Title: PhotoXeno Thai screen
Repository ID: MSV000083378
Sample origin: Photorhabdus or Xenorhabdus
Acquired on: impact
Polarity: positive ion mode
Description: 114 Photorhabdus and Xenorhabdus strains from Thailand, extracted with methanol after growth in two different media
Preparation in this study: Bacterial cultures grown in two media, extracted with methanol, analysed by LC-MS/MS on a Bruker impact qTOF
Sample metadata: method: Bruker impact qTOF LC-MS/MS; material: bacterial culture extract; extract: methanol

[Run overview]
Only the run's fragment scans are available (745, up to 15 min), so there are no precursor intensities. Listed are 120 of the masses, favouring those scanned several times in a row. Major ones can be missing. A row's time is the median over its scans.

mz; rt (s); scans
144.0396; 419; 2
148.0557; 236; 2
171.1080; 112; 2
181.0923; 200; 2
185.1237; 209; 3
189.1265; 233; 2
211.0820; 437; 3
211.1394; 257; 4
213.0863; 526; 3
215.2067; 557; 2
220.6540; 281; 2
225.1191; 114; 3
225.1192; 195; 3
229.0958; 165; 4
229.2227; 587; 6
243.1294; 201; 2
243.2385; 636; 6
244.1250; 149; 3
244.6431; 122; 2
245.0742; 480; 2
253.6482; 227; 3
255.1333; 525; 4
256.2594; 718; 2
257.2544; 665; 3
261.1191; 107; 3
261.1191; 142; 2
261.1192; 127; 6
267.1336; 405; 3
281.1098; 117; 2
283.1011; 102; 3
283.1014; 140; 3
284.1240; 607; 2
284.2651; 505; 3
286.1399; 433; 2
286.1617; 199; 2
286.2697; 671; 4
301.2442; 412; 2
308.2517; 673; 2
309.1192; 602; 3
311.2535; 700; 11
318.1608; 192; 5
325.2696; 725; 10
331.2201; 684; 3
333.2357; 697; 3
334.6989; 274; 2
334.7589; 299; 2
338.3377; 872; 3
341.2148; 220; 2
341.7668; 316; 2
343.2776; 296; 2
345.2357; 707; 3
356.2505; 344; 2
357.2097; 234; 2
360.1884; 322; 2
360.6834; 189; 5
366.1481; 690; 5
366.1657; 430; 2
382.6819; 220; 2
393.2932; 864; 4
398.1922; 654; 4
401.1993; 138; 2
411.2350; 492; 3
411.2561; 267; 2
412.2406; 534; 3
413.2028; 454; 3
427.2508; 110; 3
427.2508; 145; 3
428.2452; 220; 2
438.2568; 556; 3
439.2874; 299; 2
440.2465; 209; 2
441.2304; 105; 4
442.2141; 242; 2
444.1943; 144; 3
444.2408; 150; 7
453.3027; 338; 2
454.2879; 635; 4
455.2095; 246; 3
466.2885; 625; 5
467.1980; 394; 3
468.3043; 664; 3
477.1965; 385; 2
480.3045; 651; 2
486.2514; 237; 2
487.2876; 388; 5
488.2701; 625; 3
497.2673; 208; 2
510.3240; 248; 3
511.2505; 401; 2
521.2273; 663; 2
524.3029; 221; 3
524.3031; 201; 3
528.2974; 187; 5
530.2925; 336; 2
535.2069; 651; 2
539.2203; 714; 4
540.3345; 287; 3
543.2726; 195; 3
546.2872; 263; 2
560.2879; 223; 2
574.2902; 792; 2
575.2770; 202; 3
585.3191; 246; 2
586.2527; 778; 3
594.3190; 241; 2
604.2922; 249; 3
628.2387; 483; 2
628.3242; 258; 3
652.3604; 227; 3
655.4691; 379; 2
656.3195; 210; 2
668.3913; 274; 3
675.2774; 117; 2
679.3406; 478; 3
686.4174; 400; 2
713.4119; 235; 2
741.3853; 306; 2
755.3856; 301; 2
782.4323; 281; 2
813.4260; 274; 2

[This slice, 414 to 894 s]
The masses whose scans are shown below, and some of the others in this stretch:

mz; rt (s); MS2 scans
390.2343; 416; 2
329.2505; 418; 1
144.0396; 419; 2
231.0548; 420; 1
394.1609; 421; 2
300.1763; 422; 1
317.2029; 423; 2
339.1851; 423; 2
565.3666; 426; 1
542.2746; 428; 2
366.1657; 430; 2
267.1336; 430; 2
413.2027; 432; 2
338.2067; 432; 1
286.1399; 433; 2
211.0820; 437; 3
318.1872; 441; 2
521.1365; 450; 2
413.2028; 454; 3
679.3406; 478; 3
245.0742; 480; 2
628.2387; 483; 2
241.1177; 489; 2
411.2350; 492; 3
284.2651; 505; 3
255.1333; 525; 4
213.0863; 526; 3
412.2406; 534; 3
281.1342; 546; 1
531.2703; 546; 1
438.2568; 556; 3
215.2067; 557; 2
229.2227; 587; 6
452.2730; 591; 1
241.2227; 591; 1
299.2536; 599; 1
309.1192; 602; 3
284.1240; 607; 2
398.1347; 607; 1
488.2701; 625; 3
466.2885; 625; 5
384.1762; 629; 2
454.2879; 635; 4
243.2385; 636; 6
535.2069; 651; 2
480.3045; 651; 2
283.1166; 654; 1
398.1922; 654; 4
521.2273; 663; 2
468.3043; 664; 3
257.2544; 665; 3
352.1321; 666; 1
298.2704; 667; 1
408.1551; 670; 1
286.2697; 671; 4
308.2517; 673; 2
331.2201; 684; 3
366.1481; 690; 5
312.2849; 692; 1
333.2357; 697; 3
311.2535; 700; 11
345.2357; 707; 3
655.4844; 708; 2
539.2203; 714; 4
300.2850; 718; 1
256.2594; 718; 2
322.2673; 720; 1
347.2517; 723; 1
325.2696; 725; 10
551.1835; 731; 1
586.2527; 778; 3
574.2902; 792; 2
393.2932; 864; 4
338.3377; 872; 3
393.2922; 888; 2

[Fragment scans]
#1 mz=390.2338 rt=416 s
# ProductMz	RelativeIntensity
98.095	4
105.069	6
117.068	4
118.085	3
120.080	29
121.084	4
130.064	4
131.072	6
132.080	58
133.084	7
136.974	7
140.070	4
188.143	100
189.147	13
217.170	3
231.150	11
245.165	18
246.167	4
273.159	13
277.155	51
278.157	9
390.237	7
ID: Best ion formula, uncertain: C21H32N3O4+.
Fragment ions: 105.069 C8H9+ | 132.080 C9H10N+ | 140.070 C7H10NO2+ | 188.143 C13H18N+ | 231.150 C14H19N2O+ | 245.165 C15H21N2O+ | 273.159 C16H21N2O2+ | 390.237 C21H32N3O4+ (precursor)

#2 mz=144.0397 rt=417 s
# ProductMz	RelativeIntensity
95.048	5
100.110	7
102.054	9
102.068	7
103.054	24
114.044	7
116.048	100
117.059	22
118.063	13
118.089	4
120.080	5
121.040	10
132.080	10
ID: Not annotated.

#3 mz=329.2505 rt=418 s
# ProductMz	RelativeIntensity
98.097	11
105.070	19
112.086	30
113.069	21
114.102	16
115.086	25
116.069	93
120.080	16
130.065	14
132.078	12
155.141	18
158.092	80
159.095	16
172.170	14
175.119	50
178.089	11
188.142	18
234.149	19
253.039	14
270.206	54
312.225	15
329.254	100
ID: Likely formula C16H32N4O3 ([M+H]+, ion C16H33N4O3+). Likely class: Carboxylic acids and derivatives.
Fragment ions: 98.097 C6H12N+ | 105.070 C8H9+ | 112.086 C5H10N3+ | 113.069 C5H9N2O+ | 114.102 C5H12N3+ | 115.086 C5H11N2O+ | 116.069 C5H10NO2+ | 130.065 C9H8N+ | 155.141 C10H19O+ | 158.092 C6H12N3O2+ | 172.170 C10H22NO+ | 188.142 C13H18N+ | 270.206 C15H28NO3+ loss of CH5N3 | 312.225 C16H30N3O3+ loss of NH3 | 329.254 C16H33N4O3+ (precursor)
Candidates for C16H32N4O3 [M+H]+, with the chance of each: C10:0 N-Acyl Arginine, CCCCCCCCCC(=O)NC(CCCNC(=N)N)C(=O)O (in silico), p=0.11 | something else, p=0.89

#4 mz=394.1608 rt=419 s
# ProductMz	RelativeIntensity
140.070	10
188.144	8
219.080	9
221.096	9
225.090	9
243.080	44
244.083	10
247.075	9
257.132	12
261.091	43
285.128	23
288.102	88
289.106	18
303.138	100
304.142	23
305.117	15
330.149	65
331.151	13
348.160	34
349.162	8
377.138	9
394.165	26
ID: Formula candidates: C23H24NO5+, score 0.34.

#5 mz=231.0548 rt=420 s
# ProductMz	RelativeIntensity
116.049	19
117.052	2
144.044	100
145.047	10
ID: [M+H]+ of C12H10N2OS; best candidate, uncertain: 3-(4,5-dihydro-1,3-thiazole-2-carbonyl)-1H-indole, O=C(C1=NCCS1)c1c[nH]c2ccccc12. Likely class: Indoles and derivatives.
Fragment ions: 116.049 C8H6N+ | 144.044 C9H6NO+ loss of C3H5NS
Candidates for C12H10N2OS [M+H]+, with the chance of each: 3-(4,5-dihydro-1,3-thiazole-2-carbonyl)-1H-indole, O=C(C1=NCCS1)c1c[nH]c2ccccc12, p=0.55 | something else, p=0.45

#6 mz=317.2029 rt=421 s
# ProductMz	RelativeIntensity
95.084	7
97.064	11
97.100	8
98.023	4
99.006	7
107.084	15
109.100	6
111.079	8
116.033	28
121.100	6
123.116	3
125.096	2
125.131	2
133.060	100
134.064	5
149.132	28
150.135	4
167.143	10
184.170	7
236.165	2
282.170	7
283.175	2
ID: Fragments with one fitting formula: 97.100 C7H13+. Formula candidates: C15H29N2O5+, score 0.15.

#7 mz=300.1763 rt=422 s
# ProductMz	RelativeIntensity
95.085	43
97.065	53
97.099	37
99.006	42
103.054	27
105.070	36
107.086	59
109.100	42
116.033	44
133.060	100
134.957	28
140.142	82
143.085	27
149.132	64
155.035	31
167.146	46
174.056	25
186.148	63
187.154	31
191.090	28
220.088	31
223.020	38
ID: Best ion formula, uncertain: C15H26NO5+. This scan alone may not settle the call.
Fragment ions: 95.085 C7H11+ | 97.065 C6H9O+ | 97.099 C7H13+ | 99.006 C4H3O3+ | 103.054 C8H7+ | 105.070 C8H9+ | 107.086 C8H11+ | 109.100 C8H13+ | 116.033 C4H6NO3+ | 140.142 C9H18N+ | 143.085 C11H11+ | 149.132 C11H17+ | 186.148 C10H20NO2+ | 191.090 C8H15O5+

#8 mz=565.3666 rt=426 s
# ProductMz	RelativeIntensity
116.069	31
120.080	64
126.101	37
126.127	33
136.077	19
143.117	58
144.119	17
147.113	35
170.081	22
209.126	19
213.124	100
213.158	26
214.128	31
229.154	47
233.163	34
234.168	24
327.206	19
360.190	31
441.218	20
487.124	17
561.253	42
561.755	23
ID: Best ion formula, uncertain: C31H50N4NaO4+. Another ion of the same compound would help confirm this.
Fragment ions: 116.069 C5H10NO2+ | 126.127 C8H16N+ | 143.117 C7H15N2O+ | 170.081 C8H12NO3+ | 234.168 C11H24NO4+

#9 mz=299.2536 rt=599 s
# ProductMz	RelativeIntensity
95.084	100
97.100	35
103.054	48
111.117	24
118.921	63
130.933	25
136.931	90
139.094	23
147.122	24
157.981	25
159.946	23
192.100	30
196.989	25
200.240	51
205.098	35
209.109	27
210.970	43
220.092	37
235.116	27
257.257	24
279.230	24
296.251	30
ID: Best ion formula, uncertain: C18H35O3+. This scan alone may not settle the call. Some main peaks are unassigned, so the spectrum may be mixed.

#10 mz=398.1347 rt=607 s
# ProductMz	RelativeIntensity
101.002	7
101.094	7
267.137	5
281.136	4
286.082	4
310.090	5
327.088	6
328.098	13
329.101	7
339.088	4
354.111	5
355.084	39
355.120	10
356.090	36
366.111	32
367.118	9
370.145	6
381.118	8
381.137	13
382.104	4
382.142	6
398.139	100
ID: Best ion formula, uncertain: C22H24NO4S+. Another ion of the same compound would help confirm this.
Fragment ions: 101.094 C6H13O+ | 267.137 C18H19O2+ | 281.136 C19H21S+ | 286.082 C19H12NO2+ | 310.090 C18H16NO2S+ loss of C4H8O2 | 328.098 C18H18NO3S+ loss of C4H6O | 354.111 C20H20NO3S+ loss of C2H4O | 356.090 C19H18NO4S+ loss of C3H6 | 366.111 C21H20NO3S+ loss of CH4O | 370.145 C21H24NO3S+ loss of CO | 381.118 C22H21O4S+ loss of NH3 | 398.139 C22H24NO4S+ (precursor)

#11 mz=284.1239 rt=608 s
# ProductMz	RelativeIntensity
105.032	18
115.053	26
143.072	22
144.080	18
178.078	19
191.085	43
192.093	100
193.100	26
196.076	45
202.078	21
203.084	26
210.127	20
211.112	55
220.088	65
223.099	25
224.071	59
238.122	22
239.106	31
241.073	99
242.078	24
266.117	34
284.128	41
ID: Probably not a sample metabolite as such: calcium adduct ion, CaC11H25O4Na+.

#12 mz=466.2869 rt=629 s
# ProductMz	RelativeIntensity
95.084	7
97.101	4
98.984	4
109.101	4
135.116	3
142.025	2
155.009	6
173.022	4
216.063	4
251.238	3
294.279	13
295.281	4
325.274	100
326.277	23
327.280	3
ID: A weak lead: LPE 17:1, C22H44NO7P, [M+H]+.
Fragment ions: 95.084 C7H11+ | 97.101 C7H13+ | 98.984 H4O4P+ | 109.101 C8H13+ | 155.009 C3H8O5P+ | 294.279 C19H36NO+ | 325.274 C20H37O3+

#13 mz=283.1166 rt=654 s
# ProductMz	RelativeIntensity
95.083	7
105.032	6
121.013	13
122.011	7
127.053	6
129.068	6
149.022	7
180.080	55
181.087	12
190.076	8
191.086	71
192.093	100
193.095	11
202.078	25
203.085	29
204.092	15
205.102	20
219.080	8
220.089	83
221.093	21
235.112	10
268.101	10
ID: Probably not a sample metabolite as such: calcium adduct ion, CaC11H24O4Na+.

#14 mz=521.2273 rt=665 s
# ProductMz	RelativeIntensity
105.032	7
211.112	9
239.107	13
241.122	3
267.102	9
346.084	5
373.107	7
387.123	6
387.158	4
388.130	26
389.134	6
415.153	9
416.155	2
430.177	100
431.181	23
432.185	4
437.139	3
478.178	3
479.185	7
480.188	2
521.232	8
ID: Formula candidates: C34H33O5+, score 0.11.

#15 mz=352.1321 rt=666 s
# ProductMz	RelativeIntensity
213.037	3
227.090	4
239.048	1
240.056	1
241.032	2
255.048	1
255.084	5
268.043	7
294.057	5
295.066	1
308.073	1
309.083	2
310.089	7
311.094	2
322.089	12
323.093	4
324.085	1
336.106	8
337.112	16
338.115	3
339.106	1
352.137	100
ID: Formula candidates: C13H26N3O4S2+, score 0.10.

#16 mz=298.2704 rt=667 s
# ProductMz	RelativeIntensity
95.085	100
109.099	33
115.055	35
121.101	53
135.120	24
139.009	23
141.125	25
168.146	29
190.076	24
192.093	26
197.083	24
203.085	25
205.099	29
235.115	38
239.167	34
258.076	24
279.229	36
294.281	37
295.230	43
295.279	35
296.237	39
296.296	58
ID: Best ion formula, uncertain: C18H36NO2+. Some main peaks are unassigned, so the spectrum may be mixed.

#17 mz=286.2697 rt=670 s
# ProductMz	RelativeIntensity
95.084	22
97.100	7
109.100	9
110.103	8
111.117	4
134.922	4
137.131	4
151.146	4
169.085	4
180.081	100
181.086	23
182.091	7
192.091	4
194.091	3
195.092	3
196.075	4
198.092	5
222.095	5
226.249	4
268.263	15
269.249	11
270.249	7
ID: Best ion formula, uncertain: C17H36NO2+. Some main peaks are unassigned, so the spectrum may be mixed.

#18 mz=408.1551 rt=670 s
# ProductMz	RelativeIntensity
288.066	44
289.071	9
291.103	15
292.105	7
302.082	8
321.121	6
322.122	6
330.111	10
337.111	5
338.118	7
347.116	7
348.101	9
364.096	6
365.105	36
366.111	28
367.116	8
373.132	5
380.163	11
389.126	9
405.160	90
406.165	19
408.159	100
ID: Precursor loses CO to 380.163, C3H6 to 366.111, C6H6 to 330.111.

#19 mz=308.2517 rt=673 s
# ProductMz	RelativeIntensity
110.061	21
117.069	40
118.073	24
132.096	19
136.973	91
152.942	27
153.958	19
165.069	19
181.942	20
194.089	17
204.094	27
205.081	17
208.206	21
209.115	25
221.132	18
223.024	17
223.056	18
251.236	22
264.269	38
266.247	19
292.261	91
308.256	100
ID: Best ion formula, uncertain: C17H35NNaO2+. Another ion of the same compound would help confirm this. Some main peaks are unassigned, so the spectrum may be mixed.

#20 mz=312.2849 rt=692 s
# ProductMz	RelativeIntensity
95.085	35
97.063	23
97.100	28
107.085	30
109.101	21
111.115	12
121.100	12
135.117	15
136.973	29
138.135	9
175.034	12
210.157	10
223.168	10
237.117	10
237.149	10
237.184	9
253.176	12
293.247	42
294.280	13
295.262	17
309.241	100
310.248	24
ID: Ion formula C19H38NO2+; adduct and structure open. This scan alone may not settle the call. Some main peaks are unassigned, so the spectrum may be mixed.

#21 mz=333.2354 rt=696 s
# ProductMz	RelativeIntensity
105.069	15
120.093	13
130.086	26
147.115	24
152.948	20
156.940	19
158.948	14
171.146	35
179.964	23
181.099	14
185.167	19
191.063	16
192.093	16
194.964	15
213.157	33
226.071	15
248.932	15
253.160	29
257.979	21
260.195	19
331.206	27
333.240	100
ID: Ion formula C19H34NaO3+; adduct and structure open. Another ion of the same compound would help confirm this. Some main peaks are unassigned, so the spectrum may be mixed.

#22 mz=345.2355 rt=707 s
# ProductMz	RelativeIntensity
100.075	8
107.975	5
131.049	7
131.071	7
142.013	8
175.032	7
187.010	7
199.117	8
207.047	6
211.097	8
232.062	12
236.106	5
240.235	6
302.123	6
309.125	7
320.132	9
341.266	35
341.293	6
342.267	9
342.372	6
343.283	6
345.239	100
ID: Best ion formula, uncertain: C20H34NaO3+. Another ion of the same compound would help confirm this.

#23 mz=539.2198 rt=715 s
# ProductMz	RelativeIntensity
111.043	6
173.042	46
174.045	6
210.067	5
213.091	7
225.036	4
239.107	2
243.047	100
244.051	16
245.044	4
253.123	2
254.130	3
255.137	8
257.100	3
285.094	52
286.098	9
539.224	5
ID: Best ion formula, uncertain: C34H35O4S+.
Fragment ions: 111.043 C6H7O2+ | 173.042 C11H9S+ | 225.036 C14H9OS+ | 243.047 C14H11O2S+ | 285.094 C17H17O2S+ | 539.224 C34H35O4S+ (precursor)

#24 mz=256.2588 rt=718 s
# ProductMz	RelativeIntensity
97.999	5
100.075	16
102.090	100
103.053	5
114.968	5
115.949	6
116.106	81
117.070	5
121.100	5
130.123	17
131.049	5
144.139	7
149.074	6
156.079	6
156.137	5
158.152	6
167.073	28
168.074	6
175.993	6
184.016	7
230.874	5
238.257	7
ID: Likely formula C16H33NO ([M+H]+, ion C16H34NO+).
Fragment ions: 100.075 C5H10NO+ | 102.090 C5H12NO+ | 116.106 C6H14NO+ | 121.100 C9H13+ | 130.123 C7H16NO+ | 144.139 C8H18NO+ | 156.137 C9H18NO+ | 158.152 C9H20NO+ loss of C7H14
Candidates for C16H33NO [M+H]+, with the chance of each: N,N-dimethyltetradecanamide, CCCCCCCCCCCCCC(=O)N(C)C, p=0.19 | something else, p=0.81

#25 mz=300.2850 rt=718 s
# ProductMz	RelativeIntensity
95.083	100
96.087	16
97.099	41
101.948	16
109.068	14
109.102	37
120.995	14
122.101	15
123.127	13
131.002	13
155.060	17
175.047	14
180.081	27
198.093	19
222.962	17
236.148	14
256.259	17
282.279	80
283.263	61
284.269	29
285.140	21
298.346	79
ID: Best ion formula, uncertain: C18H38NO2+. Some main peaks are unassigned, so the spectrum may be mixed.

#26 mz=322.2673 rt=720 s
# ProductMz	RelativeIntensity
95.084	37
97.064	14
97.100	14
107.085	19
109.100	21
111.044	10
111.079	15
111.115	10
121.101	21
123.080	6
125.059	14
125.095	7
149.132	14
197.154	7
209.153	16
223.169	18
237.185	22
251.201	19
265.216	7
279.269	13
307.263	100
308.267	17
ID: Best ion formula, uncertain: C20H36NO2+.
Fragment ions: 95.084 C7H11+ | 97.064 C6H9O+ | 97.100 C7H13+ | 107.085 C8H11+ | 109.100 C8H13+ | 111.044 C6H7O2+ | 111.079 C7H11O+ | 111.115 C8H15+ | 121.101 C9H13+ | 123.080 C8H11O+ | 125.059 C7H9O2+ | 125.095 C8H13O+ | 149.132 C11H17+ | 197.154 C12H21O2+ | 209.153 C13H21O2+ | 223.169 C14H23O2+ loss of C6H13N | 237.185 C15H25O2+ loss of C5H11N | 251.201 C16H27O2+ loss of C4H9N | 265.216 C17H29O2+ loss of C3H7N | 279.269 C19H35O+ loss of HNCO

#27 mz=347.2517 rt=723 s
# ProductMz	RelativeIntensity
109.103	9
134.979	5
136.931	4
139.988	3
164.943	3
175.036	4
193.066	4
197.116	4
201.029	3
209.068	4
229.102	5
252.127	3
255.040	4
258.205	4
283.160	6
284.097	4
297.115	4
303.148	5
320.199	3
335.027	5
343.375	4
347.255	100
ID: Best ion formula, uncertain: C20H36NaO3+. Another ion of the same compound would help confirm this.

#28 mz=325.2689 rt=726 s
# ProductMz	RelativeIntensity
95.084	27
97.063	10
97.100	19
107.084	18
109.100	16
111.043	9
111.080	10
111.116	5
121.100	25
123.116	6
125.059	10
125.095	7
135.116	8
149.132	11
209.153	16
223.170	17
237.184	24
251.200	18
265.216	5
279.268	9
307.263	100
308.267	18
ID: Best ion formula, uncertain: C20H37O3+.
Fragment ions: 95.084 C7H11+ | 97.063 C6H9O+ | 97.100 C7H13+ | 107.084 C8H11+ | 109.100 C8H13+ | 111.043 C6H7O2+ | 111.080 C7H11O+ | 111.116 C8H15+ | 121.100 C9H13+ | 123.116 C9H15+ | 125.059 C7H9O2+ | 125.095 C8H13O+ | 135.116 C10H15+ | 149.132 C11H17+ | 209.153 C13H21O2+ | 223.170 C14H23O2+ | 237.184 C15H25O2+ loss of C5H12O | 251.200 C16H27O2+ loss of C4H10O | 265.216 C17H29O2+ loss of C3H8O | 279.268 C19H35O+ loss of CH2O2 | 307.263 C20H35O2+ loss of H2O

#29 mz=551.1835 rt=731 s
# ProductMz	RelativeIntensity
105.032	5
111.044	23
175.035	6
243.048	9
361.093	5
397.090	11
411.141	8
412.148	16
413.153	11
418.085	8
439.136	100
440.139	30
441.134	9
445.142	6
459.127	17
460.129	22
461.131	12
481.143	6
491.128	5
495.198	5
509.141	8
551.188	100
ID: Formula candidates: C28H32NaO10+, score 0.10; C25H31N2O12+, score 0.09.

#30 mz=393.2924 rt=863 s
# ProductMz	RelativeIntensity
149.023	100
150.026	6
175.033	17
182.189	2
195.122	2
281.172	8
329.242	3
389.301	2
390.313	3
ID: Best ion formula, uncertain: C24H41O4+. This scan alone may not settle the call.
Fragment ions: 149.023 C8H5O3+ | 281.172 C16H25O4+

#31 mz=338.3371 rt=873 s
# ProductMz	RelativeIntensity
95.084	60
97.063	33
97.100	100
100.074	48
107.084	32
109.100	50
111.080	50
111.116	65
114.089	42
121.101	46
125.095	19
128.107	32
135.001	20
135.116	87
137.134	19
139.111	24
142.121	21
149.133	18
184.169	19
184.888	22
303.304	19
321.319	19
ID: Likely the lipid FA 22:1 amide (C22H43NO, [M+H]+).
Fragment ions: 95.084 C7H11+ | 97.063 C6H9O+ | 97.100 C7H13+ | 100.074 C5H10NO+ | 107.084 C8H11+ | 109.100 C8H13+ | 111.080 C7H11O+ | 111.116 C8H15+ | 114.089 C6H12NO+ | 121.101 C9H13+ | 125.095 C8H13O+ | 128.107 C7H14NO+ | 135.116 C10H15+ | 139.111 C9H15O+ | 142.121 C8H16NO+ | 149.133 C11H17+ | 184.169 C11H22NO+ | 303.304 C22H39+ loss of H2O + NH3

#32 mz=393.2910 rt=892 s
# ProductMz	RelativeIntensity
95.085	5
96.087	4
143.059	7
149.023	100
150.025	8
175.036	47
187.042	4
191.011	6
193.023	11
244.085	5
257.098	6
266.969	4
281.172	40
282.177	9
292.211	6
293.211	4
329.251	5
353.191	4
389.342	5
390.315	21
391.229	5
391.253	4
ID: Best ion formula, uncertain: C22H42NaO4+.

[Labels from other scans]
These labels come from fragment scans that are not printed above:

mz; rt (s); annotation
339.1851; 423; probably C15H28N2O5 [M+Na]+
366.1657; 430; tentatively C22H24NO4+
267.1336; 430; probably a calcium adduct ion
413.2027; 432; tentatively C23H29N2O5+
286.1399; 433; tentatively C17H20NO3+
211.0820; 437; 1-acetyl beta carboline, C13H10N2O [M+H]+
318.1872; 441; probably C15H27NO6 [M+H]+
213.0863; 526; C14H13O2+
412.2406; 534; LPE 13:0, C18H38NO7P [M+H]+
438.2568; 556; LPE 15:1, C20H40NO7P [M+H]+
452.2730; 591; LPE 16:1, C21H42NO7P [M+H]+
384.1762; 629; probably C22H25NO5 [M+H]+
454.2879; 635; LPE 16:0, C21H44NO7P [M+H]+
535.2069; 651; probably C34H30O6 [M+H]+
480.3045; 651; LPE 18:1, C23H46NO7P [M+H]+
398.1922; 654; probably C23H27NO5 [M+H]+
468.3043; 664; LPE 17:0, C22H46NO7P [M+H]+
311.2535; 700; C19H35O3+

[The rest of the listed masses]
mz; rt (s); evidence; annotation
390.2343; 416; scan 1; tentatively C21H32N3O4+
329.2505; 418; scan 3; probably C16H32N4O3 [M+H]+
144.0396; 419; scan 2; unknown
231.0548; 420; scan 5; tentatively 3-(4,5-dihydro-1,3-thiazole-2-carbonyl)-1H-indole, C12H10N2OS [M+H]+
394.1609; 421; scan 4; unknown
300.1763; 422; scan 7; tentatively C15H26NO5+
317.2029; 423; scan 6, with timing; probably [M+H]+ of the molecule that gives 339.1851 (C15H28N2O5)
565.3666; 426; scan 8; tentatively C31H50N4NaO4+
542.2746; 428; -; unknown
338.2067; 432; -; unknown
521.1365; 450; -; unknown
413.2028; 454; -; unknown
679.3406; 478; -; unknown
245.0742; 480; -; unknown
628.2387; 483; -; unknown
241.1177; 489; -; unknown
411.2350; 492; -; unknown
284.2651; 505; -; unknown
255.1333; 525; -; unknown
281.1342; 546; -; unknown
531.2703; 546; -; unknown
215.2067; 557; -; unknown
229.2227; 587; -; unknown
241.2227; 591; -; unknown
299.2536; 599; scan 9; tentatively C18H35O3+ (the spectrum may be mixed)
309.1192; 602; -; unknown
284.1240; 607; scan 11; probably a calcium adduct ion
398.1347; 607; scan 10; tentatively C22H24NO4S+
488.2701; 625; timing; probably [M+Na]+ of the molecule that gives 466.2885 (tentatively LPE 17:1)
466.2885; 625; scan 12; tentatively LPE 17:1, C22H44NO7P [M+H]+
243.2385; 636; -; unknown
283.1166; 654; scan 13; probably a calcium adduct ion
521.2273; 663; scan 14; unknown
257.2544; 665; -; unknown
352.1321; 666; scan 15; unknown
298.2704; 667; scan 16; tentatively C18H36NO2+ (the spectrum may be mixed)
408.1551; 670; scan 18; unknown
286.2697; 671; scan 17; tentatively C17H36NO2+ (the spectrum may be mixed)
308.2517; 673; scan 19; tentatively C17H35NNaO2+ (the spectrum may be mixed)
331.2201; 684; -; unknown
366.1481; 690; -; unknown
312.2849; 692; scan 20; probably C19H38NO2+ (the spectrum may be mixed)
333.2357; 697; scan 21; probably C19H34NaO3+ (the spectrum may be mixed)
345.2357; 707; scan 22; tentatively C20H34NaO3+
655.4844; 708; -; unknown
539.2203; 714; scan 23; tentatively C34H35O4S+
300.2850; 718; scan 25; tentatively C18H38NO2+ (the spectrum may be mixed)
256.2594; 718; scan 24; probably C16H33NO [M+H]+
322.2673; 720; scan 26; tentatively C20H36NO2+
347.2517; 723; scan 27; tentatively C20H36NaO3+
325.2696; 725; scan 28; tentatively C20H37O3+
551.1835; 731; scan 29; unknown
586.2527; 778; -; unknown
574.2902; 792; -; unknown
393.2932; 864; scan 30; tentatively C24H41O4+
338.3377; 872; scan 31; likely FA 22:1 amide, C22H43NO [M+H]+, usually a lab contaminant
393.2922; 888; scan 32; tentatively C22H42NaO4+

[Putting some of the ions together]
- At 423 s, 2 masses probably come from one molecule, C15H28N2O5: 339.1851 [M+Na]+ and 317.2029 [M+H]+.
- At 625 s, 2 masses probably come from one molecule, tentatively LPE 17:1 (C22H44NO7P): 466.2885 [M+H]+ and 488.2701 [M+Na]+.